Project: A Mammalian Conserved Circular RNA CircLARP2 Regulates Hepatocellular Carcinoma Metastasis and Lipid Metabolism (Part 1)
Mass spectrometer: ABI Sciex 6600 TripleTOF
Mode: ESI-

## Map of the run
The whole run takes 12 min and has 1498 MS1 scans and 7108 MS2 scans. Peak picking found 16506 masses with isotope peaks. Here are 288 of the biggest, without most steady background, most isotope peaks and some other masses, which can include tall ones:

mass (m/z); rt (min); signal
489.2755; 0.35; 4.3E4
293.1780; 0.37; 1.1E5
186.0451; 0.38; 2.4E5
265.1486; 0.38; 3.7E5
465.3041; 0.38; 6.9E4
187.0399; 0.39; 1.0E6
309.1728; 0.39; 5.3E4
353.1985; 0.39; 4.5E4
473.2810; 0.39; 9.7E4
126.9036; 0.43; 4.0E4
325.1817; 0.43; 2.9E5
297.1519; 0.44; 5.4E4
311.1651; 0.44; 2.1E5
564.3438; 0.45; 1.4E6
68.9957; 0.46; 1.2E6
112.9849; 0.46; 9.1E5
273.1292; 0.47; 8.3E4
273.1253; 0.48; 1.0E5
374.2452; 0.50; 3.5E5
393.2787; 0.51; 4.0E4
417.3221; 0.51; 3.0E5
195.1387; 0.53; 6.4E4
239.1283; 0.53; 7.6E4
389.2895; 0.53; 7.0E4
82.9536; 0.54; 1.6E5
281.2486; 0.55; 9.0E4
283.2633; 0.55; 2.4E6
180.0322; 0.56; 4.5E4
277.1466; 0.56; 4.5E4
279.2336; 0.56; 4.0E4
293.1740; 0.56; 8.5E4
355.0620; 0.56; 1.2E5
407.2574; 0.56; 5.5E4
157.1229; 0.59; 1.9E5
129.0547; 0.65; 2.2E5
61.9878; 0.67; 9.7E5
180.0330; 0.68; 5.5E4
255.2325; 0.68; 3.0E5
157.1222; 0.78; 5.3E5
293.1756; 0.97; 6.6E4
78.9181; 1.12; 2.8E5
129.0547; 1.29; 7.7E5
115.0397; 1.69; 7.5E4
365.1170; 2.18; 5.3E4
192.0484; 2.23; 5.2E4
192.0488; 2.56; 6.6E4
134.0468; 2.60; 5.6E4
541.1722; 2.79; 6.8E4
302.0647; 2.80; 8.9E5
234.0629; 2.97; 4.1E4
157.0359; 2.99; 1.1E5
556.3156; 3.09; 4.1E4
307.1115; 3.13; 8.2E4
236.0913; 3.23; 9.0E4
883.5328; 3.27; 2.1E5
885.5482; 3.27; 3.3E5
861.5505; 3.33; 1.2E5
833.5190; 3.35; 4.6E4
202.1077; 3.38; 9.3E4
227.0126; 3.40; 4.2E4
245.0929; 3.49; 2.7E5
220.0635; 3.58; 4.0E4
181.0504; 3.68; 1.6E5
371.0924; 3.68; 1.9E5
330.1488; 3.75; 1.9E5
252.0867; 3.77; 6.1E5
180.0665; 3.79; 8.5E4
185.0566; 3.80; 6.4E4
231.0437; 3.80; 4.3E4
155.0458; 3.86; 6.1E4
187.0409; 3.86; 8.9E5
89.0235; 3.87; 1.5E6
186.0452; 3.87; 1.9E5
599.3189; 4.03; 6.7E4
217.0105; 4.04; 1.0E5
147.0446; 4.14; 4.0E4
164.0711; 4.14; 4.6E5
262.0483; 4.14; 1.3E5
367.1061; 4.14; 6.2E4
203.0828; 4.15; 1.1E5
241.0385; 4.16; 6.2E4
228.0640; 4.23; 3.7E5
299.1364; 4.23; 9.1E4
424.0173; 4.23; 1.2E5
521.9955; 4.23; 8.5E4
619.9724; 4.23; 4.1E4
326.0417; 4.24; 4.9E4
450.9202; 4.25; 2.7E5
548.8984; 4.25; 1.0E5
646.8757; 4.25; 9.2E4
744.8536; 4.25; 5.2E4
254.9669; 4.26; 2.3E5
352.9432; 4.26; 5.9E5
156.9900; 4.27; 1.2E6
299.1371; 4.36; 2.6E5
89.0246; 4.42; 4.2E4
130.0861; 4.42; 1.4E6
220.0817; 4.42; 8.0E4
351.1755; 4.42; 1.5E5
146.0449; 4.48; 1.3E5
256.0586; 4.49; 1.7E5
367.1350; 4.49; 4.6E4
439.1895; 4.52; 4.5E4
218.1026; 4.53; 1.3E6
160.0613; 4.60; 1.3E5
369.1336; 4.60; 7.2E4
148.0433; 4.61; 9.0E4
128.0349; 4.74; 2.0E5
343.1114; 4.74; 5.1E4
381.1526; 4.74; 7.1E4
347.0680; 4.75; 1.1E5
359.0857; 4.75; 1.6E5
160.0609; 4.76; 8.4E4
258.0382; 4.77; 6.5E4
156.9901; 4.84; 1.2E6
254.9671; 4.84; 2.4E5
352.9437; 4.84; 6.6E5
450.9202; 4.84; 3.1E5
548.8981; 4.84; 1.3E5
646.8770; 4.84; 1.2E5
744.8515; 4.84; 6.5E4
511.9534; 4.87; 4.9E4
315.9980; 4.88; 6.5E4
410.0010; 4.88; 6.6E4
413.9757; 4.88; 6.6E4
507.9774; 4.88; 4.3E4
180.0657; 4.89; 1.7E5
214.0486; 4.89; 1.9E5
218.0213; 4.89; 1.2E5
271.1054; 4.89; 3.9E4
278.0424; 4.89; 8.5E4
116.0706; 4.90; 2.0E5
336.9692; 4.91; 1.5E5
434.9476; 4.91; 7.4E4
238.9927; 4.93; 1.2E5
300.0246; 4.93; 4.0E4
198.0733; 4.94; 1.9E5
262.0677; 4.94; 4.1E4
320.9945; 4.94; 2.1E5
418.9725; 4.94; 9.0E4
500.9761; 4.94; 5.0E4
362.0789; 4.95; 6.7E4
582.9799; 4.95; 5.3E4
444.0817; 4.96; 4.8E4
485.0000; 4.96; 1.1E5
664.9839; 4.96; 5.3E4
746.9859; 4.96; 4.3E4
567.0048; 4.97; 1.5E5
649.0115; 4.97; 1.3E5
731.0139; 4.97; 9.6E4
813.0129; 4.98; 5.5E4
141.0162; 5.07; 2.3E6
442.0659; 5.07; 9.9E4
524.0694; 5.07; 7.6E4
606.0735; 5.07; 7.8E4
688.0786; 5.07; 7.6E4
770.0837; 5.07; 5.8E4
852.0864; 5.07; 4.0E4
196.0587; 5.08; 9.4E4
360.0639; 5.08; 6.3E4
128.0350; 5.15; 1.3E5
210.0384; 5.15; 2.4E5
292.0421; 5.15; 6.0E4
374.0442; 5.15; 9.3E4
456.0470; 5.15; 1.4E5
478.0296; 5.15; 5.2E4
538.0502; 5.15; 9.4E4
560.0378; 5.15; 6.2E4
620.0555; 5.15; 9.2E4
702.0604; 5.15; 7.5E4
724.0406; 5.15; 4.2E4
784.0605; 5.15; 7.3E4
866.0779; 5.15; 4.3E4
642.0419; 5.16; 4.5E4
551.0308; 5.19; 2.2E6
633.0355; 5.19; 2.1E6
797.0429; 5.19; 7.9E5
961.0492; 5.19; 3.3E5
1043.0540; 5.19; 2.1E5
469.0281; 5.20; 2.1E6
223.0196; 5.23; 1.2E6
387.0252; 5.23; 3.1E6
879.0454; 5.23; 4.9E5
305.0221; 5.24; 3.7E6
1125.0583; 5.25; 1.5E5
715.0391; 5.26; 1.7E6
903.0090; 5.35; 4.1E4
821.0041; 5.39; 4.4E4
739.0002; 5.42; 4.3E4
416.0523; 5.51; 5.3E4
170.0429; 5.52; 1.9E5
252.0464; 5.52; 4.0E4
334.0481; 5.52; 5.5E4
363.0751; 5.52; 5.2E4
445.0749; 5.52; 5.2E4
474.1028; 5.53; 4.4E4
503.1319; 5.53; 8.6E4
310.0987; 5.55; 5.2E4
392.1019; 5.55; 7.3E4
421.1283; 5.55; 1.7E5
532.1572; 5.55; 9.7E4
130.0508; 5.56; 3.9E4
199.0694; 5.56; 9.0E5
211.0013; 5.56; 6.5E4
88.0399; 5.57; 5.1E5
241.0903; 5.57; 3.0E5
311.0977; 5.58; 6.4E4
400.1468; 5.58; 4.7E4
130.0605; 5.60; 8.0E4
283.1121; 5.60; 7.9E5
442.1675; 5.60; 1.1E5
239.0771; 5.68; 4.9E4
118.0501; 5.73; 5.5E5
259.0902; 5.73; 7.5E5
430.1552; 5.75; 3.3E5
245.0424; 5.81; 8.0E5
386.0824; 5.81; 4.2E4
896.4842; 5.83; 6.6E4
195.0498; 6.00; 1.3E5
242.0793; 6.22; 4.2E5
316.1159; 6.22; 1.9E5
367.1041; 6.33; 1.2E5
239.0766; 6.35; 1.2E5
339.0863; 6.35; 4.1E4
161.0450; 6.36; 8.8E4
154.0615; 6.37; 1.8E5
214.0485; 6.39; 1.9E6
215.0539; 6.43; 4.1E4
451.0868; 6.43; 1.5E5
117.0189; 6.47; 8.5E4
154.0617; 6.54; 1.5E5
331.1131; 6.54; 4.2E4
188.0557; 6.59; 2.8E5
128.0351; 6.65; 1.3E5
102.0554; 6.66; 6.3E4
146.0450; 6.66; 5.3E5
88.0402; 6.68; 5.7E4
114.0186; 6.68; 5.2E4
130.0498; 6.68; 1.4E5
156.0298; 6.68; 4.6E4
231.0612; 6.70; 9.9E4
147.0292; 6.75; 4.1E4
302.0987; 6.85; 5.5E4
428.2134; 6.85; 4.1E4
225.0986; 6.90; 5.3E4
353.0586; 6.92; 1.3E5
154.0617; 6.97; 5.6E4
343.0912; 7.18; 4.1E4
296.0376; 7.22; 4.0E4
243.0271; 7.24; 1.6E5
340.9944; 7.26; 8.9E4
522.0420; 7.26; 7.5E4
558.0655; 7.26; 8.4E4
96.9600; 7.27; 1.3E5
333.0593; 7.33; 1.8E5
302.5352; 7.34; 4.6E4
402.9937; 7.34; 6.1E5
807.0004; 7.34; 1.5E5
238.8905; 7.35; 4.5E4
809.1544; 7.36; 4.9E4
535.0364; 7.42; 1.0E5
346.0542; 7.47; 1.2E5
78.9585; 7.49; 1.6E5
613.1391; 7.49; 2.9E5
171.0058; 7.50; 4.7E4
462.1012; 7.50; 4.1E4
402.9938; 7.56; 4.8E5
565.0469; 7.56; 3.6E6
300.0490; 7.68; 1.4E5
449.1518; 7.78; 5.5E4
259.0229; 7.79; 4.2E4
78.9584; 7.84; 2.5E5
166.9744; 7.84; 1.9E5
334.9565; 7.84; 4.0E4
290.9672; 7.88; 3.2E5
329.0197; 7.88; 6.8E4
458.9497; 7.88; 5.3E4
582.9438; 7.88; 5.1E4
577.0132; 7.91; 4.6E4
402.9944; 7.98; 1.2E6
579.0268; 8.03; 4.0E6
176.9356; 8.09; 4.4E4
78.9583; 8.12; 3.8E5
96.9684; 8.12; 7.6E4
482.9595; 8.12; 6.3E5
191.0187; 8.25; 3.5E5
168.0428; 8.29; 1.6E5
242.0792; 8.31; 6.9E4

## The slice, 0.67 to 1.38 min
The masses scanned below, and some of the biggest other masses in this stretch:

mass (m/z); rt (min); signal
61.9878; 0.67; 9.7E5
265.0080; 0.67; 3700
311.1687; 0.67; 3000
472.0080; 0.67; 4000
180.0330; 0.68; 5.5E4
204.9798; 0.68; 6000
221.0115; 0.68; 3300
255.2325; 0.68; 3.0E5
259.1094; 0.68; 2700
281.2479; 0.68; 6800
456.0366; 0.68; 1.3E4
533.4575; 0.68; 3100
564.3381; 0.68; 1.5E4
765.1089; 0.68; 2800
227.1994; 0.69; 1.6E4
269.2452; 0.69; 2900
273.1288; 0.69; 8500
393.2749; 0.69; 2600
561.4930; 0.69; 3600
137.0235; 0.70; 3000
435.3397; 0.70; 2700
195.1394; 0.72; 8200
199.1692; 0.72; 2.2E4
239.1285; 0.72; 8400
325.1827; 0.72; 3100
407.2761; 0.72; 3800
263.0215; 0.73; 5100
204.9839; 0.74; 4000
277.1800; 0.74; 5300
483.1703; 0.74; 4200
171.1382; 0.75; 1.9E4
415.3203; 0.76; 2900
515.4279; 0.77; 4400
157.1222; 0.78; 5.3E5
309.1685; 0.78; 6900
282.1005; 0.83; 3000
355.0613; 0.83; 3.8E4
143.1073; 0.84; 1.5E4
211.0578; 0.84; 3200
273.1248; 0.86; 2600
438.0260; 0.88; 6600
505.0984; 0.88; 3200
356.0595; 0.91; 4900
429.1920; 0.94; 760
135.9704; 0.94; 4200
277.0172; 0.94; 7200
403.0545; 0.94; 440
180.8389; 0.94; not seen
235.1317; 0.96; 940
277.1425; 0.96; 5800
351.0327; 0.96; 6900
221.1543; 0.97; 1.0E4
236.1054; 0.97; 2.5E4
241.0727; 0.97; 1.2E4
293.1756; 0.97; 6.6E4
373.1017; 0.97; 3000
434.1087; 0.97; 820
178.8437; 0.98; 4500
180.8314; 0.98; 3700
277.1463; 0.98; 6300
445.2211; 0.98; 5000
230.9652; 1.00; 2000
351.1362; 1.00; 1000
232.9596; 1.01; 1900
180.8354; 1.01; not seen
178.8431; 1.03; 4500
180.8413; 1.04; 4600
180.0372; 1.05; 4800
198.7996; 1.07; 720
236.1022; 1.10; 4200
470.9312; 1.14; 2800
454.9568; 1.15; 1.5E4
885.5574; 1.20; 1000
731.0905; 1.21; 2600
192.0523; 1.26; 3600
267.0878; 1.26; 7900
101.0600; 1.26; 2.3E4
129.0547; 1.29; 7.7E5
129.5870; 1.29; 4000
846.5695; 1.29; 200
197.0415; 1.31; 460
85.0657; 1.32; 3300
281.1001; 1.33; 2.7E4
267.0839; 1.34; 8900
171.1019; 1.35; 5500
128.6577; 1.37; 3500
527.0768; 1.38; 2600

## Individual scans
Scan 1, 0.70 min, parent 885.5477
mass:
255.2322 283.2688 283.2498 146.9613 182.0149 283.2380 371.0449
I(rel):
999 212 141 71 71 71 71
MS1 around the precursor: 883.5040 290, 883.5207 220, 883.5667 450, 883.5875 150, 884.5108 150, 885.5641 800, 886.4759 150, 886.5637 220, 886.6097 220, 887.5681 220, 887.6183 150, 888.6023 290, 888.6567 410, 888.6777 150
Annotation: Ion formula probably C47H82O13P-.
Annotated peaks: 255.2322 = C16H31O2-; 371.0449 = C22H12O4P-
Structure candidates for C47H83O13P [M-H]-, most likely first: CCCCCCCCCCCCCCCC(=O)OCC(COP(=O)(Oc1ccccc1)OC1C(O)C(O)C(O)C(O)C1O)OC(=O)CCCCCCCCCCCCCCC (0.12); not listed (0.88)

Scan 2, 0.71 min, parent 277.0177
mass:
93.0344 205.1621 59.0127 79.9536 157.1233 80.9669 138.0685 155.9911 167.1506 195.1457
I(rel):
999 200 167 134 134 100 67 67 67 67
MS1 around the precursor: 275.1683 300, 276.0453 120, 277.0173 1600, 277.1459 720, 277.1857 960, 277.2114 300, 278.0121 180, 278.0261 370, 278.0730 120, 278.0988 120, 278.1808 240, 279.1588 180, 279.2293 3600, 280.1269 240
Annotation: Ion formula probably C13H9O5S-. A better scan would help confirm this. The spectrum may be mixed.
Annotated peaks: 59.0127 = C2H3O2-; 93.0344 = C6H5O-

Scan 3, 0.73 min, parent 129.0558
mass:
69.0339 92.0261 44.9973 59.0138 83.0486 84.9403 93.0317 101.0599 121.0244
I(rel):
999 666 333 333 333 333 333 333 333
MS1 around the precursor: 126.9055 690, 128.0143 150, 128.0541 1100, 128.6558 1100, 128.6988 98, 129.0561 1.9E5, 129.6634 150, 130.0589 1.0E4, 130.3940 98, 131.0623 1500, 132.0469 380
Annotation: Composition C6H9O3-; not identified further.
Annotated peaks: 44.9973 = CHO2- (C5H8O lost); 59.0138 = C2H3O2- (C4H6O lost); 69.0339 = C4H5O- (C2H4O2 lost); 101.0599 = C5H9O2- (CO lost)

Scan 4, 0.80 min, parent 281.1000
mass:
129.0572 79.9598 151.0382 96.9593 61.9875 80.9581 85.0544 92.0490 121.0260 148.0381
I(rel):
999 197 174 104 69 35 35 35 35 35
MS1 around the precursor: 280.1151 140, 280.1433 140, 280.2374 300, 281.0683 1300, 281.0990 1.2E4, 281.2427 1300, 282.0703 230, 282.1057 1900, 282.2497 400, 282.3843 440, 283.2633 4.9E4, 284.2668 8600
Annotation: Appears at about the same time as scan 3, and together they fit one molecule, C6H10O3, as [M-H]- there and [2M+Na-2H]- here. Without that clue: Unknown.

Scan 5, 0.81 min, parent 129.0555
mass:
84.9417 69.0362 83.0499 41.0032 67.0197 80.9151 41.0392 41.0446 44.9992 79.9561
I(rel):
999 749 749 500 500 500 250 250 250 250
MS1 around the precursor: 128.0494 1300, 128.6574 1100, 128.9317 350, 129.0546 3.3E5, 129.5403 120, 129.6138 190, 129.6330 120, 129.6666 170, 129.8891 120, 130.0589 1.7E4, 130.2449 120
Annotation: Composition C6H9O3-; not identified further. Much of the strong signal is not assigned to this ion.

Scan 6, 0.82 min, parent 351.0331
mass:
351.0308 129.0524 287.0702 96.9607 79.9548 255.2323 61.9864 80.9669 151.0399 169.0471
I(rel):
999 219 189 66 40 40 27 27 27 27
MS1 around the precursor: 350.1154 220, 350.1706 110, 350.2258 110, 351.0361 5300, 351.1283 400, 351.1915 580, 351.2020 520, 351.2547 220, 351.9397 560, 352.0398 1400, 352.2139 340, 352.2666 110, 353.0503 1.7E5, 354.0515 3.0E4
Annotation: Ion formula probably C19H11O5S-.

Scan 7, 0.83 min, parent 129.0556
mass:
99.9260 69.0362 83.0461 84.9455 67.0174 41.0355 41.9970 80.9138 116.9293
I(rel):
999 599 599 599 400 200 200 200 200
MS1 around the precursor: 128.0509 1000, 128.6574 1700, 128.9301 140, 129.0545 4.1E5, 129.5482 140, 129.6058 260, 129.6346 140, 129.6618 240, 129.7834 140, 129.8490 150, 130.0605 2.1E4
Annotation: Ion formula probably C6H9O3-. Much of the strong signal is not assigned to this ion.

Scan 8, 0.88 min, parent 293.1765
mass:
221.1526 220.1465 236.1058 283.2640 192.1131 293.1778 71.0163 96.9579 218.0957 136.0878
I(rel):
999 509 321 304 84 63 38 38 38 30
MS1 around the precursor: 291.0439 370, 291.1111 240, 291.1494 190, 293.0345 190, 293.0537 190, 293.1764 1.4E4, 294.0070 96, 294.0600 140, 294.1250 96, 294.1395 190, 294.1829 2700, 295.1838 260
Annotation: Composition C17H25O4-; not identified further. A better scan would help confirm this.

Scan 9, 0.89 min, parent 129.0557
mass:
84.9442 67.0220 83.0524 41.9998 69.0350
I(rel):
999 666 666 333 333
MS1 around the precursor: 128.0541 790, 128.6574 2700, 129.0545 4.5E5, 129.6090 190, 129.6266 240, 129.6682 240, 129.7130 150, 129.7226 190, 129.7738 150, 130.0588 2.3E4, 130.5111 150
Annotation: Composition C6H9O3-; not identified further. Much of the strong signal is not assigned to this ion.

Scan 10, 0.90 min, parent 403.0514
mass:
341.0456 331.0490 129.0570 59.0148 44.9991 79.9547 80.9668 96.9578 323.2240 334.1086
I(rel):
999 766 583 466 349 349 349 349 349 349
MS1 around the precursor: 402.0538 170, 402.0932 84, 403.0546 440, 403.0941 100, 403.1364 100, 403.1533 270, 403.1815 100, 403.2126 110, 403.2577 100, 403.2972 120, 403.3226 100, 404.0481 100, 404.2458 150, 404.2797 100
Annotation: Small ions: 59.0148 C2H3O2-. The spectrum may be mixed.

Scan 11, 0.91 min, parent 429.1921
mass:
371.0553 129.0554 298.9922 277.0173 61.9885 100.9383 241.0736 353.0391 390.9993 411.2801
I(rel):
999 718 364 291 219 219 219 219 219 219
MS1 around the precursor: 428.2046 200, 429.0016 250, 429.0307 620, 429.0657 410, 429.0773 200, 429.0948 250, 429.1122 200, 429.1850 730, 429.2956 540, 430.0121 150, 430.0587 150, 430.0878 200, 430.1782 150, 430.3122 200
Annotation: Ion formula probably C24H29O7-. Much of the strong signal is not assigned to this ion.

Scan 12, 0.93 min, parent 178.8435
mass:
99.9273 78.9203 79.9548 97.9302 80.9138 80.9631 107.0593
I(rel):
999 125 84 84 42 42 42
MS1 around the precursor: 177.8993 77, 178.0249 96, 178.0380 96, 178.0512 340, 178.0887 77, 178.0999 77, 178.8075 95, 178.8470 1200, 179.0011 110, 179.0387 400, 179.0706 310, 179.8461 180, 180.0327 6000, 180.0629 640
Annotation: Reads as inorganic or metal-containing ion.

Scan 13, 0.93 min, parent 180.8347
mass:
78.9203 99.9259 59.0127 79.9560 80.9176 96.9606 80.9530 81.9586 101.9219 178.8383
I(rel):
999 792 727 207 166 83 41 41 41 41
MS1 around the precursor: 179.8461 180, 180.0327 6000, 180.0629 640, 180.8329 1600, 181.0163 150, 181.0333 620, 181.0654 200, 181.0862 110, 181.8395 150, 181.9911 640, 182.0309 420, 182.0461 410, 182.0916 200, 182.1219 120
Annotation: Reads as inorganic or metal-containing ion.

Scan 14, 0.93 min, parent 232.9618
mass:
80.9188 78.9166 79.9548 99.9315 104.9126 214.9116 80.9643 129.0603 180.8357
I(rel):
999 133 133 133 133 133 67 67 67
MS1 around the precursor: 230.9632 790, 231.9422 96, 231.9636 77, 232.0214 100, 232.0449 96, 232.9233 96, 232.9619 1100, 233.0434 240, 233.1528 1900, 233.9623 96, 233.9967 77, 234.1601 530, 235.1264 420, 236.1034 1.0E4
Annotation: Reads as inorganic or metal-containing ion. The spectrum may be mixed.

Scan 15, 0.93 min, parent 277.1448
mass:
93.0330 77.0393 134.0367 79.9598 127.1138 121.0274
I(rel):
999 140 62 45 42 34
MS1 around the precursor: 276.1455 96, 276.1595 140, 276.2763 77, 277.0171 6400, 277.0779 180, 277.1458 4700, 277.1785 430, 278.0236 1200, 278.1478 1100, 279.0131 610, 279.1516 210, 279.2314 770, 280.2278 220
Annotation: Composition C16H21O4-; not identified further. A better scan would help confirm this. Much of the strong signal is not assigned to this ion. The spectrum may be mixed.

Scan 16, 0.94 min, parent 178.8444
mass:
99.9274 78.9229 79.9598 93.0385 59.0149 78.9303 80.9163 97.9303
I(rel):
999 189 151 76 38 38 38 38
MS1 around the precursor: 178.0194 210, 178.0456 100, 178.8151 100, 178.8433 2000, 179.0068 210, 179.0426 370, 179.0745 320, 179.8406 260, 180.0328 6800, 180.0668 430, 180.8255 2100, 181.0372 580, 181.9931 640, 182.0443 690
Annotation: Reads as inorganic or metal-containing ion.

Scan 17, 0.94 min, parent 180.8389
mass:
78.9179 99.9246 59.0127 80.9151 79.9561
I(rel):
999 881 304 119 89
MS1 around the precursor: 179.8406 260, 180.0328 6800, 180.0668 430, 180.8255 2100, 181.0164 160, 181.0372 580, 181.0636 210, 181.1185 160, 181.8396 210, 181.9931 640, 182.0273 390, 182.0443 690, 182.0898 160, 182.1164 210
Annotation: Reads as inorganic or metal-containing ion.

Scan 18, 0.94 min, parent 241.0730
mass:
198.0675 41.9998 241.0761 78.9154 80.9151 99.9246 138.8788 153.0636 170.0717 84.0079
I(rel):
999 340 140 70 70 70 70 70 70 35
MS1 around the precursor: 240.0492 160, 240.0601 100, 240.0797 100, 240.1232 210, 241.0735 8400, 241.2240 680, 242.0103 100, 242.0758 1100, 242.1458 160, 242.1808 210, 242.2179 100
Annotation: Composition C12H9N4O2-; not identified further. A better scan would help confirm this.
Annotated peaks: 41.9998 = CNO-; 170.0717 = C10H8N3- (C2HNO2 lost); 198.0675 = C11H8N3O- (HNCO lost)

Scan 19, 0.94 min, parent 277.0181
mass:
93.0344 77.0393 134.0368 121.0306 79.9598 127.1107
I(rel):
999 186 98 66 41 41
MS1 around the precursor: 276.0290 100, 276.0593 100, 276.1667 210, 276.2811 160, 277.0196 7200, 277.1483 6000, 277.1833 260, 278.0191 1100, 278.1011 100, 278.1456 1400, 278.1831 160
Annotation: Likely formula C13H10O5S ([M-H]-, ion C13H9O5S-).
Annotated peaks: 77.0393 = C6H5-; 93.0344 = C6H5O-; 121.0306 = C7H5O2-
Structure candidates for C13H10O5S [M-H]-, most likely first: 2-phenoxycarbonylbenzenesulfonic acid, O=C(Oc1ccccc1)c1ccccc1S(=O)(=O)O (0.46); 4-phenoxycarbonylbenzenesulfonic acid, O=C(Oc1ccccc1)c1ccc(S(=O)(=O)O)cc1 (0.08); not listed (0.46)

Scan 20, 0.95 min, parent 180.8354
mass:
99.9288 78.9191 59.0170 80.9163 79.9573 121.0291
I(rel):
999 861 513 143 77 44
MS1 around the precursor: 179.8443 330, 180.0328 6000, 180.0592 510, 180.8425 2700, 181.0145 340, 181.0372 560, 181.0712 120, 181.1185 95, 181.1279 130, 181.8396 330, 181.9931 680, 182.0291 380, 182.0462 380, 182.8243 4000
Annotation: Reads as inorganic or metal-containing ion.

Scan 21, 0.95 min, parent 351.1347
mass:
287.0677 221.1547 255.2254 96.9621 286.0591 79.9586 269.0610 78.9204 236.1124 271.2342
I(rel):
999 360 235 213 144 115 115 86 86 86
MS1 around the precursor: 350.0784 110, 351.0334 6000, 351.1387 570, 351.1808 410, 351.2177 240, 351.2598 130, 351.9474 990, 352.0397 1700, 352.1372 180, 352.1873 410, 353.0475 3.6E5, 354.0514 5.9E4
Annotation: Ion formula probably C17H25ClNaO4-. This ion alone may not settle the call.

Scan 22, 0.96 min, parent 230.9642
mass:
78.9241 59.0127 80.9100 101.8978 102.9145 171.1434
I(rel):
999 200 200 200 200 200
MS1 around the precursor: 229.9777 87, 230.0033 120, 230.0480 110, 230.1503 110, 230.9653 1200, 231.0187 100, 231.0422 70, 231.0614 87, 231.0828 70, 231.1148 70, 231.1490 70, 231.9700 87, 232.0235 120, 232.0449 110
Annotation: Reads as inorganic or metal-containing ion.

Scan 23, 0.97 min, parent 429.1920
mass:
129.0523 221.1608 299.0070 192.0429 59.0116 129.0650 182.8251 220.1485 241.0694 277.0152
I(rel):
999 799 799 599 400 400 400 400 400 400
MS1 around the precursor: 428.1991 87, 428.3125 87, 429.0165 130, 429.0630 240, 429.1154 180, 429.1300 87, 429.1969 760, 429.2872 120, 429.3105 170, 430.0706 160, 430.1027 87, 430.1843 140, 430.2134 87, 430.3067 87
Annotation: Ion formula probably C24H29O7-. Much of the strong signal is not assigned to this ion.

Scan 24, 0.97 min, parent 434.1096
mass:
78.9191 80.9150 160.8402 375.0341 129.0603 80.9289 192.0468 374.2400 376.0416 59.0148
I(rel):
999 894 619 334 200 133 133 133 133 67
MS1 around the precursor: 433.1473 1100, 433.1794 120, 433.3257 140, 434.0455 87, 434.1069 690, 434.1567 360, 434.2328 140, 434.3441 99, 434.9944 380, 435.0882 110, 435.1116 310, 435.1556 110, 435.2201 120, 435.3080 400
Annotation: Neutral losses: C3H9N to 375.0341. Small ions: 59.0148 C2H3O2-. The spectrum may be mixed.

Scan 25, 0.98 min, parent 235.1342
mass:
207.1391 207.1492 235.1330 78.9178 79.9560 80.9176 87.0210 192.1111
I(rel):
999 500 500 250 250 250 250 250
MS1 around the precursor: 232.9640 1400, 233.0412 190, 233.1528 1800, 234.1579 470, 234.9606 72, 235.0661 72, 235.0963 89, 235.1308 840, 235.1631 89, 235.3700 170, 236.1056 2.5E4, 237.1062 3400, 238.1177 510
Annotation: Ion formula probably C14H19O3-. Much of the strong signal is not assigned to this ion.

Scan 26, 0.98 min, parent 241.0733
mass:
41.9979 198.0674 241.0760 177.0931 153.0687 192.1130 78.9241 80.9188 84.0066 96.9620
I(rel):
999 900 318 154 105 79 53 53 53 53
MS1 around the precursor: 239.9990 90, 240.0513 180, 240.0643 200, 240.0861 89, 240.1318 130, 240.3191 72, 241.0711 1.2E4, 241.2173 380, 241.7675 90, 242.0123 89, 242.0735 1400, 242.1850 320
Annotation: Composition C12H9N4O2-; not identified further. Class: Pteridines and derivatives.
Annotated peaks: 41.9979 = CNO-; 198.0674 = C11H8N3O- (HNCO lost)

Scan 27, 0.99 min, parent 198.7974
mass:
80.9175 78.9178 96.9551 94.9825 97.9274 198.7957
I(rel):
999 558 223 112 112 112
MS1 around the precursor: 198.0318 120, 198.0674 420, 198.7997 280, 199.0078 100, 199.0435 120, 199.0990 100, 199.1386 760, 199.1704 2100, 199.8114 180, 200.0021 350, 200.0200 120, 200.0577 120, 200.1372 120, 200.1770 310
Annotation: Reads as inorganic or metal-containing ion. The spectrum may be mixed.

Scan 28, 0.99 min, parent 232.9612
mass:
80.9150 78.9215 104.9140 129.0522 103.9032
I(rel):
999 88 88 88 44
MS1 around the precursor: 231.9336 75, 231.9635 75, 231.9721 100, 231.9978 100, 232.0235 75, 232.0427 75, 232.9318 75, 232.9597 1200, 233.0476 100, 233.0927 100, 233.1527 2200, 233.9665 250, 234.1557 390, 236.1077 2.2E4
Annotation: Reads as inorganic or metal-containing ion. A better scan would help confirm this. The spectrum may be mixed.

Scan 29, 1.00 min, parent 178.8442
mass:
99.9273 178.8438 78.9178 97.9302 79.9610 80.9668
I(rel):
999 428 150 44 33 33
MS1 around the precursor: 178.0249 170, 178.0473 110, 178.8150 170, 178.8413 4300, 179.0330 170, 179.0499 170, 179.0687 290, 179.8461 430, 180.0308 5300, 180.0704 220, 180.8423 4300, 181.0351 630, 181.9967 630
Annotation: Reads as inorganic or metal-containing ion.

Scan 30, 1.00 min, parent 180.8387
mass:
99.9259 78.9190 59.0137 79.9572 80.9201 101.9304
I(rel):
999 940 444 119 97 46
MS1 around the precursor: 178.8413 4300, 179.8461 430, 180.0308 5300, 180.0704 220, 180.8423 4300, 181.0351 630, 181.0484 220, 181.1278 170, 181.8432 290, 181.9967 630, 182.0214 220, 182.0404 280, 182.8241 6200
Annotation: Reads as inorganic or metal-containing ion.

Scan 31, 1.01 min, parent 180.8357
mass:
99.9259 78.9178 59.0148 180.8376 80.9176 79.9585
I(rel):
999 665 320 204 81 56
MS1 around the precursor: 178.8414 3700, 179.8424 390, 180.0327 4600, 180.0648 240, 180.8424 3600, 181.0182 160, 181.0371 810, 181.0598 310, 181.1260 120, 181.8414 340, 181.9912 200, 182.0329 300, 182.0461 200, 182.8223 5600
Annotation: Reads as inorganic or metal-containing ion.

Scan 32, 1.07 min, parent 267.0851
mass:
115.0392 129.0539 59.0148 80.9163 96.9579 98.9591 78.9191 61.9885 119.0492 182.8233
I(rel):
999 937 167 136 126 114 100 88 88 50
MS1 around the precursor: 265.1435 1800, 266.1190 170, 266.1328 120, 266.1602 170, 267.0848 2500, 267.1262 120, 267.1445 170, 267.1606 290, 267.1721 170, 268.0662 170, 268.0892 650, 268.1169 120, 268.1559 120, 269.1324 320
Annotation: Small ions: 59.0148 C2H3O2-.

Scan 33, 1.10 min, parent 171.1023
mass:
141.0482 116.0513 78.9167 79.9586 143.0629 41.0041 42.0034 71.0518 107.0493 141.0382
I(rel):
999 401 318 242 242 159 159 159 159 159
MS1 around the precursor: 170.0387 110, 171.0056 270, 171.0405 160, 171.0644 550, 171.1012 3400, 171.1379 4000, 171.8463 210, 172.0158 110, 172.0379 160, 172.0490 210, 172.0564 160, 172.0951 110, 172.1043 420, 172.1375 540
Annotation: Composition C9H15O3-; not identified further. A better scan would help confirm this. Much of the strong signal is not assigned to this ion. The spectrum may be mixed.

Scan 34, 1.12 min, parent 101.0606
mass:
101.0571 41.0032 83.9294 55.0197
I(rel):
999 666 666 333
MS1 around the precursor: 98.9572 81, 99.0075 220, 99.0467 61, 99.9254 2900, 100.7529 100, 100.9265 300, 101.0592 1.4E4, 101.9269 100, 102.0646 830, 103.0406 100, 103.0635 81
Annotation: This mass peaks at the same time as that of scan 3, whose fragments include this mass, so it may be a piece broken off in the ion source. Going by this scan only: Likely formula C5H10O2 ([M-H]-, ion C5H9O2-).
Annotated peaks: 41.0032 = C2HO- (C3H8O lost); 55.0197 = C3H3O- (C2H6O lost)
Structure candidates for C5H10O2 [M-H]-, most likely first: Propyl acetate, CCCOC(C)=O (0.34); 1-propoxyethenol, C=C(O)OCCC (0.05); not listed (0.61)

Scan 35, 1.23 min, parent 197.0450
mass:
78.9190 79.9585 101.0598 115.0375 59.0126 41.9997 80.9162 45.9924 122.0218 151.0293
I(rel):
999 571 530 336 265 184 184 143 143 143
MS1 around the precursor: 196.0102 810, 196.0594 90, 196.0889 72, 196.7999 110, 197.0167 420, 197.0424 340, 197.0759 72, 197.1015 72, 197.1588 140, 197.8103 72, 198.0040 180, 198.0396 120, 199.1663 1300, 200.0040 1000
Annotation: This mass peaks at the same time as that of scan 3, and together they fit one molecule, C6H10O3, as [M-H]- there and [M-H+HCOONa]- here. Without that clue: Small ions: 59.0126 C2H3O2-. The spectrum may be mixed.

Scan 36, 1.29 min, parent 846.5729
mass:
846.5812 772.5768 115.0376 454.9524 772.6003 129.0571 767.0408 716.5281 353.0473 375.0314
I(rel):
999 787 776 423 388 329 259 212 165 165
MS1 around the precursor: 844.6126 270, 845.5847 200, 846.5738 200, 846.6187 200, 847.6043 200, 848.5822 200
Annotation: Neutral losses: C2H2O3 to 772.5768.

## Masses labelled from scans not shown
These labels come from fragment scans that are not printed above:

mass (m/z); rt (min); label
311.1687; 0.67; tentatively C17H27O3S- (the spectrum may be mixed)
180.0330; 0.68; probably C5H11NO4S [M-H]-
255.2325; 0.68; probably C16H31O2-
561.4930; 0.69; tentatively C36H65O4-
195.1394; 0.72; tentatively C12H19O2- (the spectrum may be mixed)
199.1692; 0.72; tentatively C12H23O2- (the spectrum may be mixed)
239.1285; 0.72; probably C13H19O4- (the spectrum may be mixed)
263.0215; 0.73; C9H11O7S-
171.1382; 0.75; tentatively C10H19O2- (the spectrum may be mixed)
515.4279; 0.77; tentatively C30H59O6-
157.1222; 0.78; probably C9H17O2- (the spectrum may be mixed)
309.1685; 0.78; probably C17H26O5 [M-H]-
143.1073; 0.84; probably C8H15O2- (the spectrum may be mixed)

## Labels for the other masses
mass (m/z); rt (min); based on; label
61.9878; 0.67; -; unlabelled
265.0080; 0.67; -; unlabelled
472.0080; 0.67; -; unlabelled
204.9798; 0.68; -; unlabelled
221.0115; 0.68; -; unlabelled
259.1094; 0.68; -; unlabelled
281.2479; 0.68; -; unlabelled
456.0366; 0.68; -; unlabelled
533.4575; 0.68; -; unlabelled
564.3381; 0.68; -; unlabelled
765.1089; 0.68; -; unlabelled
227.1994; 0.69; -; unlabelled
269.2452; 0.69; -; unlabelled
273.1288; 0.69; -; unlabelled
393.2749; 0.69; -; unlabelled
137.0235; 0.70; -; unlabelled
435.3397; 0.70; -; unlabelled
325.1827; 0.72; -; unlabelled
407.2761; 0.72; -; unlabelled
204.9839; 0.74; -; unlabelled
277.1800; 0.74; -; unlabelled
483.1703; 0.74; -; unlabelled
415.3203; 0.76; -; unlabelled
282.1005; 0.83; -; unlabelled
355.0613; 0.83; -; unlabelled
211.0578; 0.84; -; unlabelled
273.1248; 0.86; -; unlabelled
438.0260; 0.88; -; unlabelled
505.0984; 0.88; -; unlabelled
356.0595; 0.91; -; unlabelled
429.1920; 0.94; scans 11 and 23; tentatively C24H29O7- (the spectrum may be mixed)
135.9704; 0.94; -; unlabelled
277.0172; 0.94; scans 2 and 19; probably C13H10O5S [M-H]-
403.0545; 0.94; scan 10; unlabelled
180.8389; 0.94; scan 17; probably an inorganic or metal-containing ion (not in the survey scan, so doubtful)
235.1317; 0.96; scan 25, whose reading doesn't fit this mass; unlabelled
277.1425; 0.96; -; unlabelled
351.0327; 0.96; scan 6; tentatively C19H11O5S-
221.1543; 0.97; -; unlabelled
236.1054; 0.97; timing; probably an in-source fragment of the molecule that gives 293.1756 (C17H25O4-)
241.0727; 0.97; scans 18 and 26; probably C12H9N4O2-
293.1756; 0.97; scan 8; probably C17H25O4-
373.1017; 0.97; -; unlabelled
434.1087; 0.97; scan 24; unlabelled
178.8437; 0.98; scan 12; probably an inorganic or metal-containing ion
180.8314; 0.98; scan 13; probably an inorganic or metal-containing ion
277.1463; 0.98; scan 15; probably C16H21O4- (the spectrum may be mixed)
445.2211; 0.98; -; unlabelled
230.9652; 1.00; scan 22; probably an inorganic or metal-containing ion
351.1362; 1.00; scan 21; tentatively C17H25ClNaO4-
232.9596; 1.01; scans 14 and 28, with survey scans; probably an isotope peak of 230.9652
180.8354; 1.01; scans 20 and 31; probably an inorganic or metal-containing ion (not in the survey scan, so doubtful)
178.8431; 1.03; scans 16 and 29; probably an inorganic or metal-containing ion
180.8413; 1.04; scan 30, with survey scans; probably an isotope peak of 178.8431
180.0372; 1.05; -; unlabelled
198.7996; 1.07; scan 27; probably an inorganic or metal-containing ion
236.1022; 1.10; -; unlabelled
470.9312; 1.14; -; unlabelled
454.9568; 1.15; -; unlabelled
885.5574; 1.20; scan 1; tentatively C47H82O13P-
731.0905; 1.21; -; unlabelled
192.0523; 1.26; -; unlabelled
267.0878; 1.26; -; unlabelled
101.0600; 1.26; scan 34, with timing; C5H9O2-, probably an in-source fragment of the molecule that gives 129.0547 (C6H10O3)
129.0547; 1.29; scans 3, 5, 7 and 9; C6H9O3-, which with 197.0415, 281.1001 and 101.0600 fits [M-H]- of C6H10O3
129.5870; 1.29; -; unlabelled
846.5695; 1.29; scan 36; unlabelled
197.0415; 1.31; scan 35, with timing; probably [M-H+HCOONa]- of the molecule that gives 129.0547 (C6H10O3)
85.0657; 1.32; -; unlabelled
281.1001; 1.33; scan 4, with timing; probably [2M+Na-2H]- of the molecule that gives 129.0547 (C6H10O3)
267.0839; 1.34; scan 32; unlabelled
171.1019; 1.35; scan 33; probably C9H15O3- (the spectrum may be mixed)
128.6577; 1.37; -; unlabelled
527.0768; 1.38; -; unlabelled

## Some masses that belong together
- At 1.29 min, 4 masses probably come from one molecule, C6H10O3: 129.0547 [M-H]-, 197.0415 [M-H+HCOONa]-, 281.1001 [2M+Na-2H]- and 101.0600 fragment.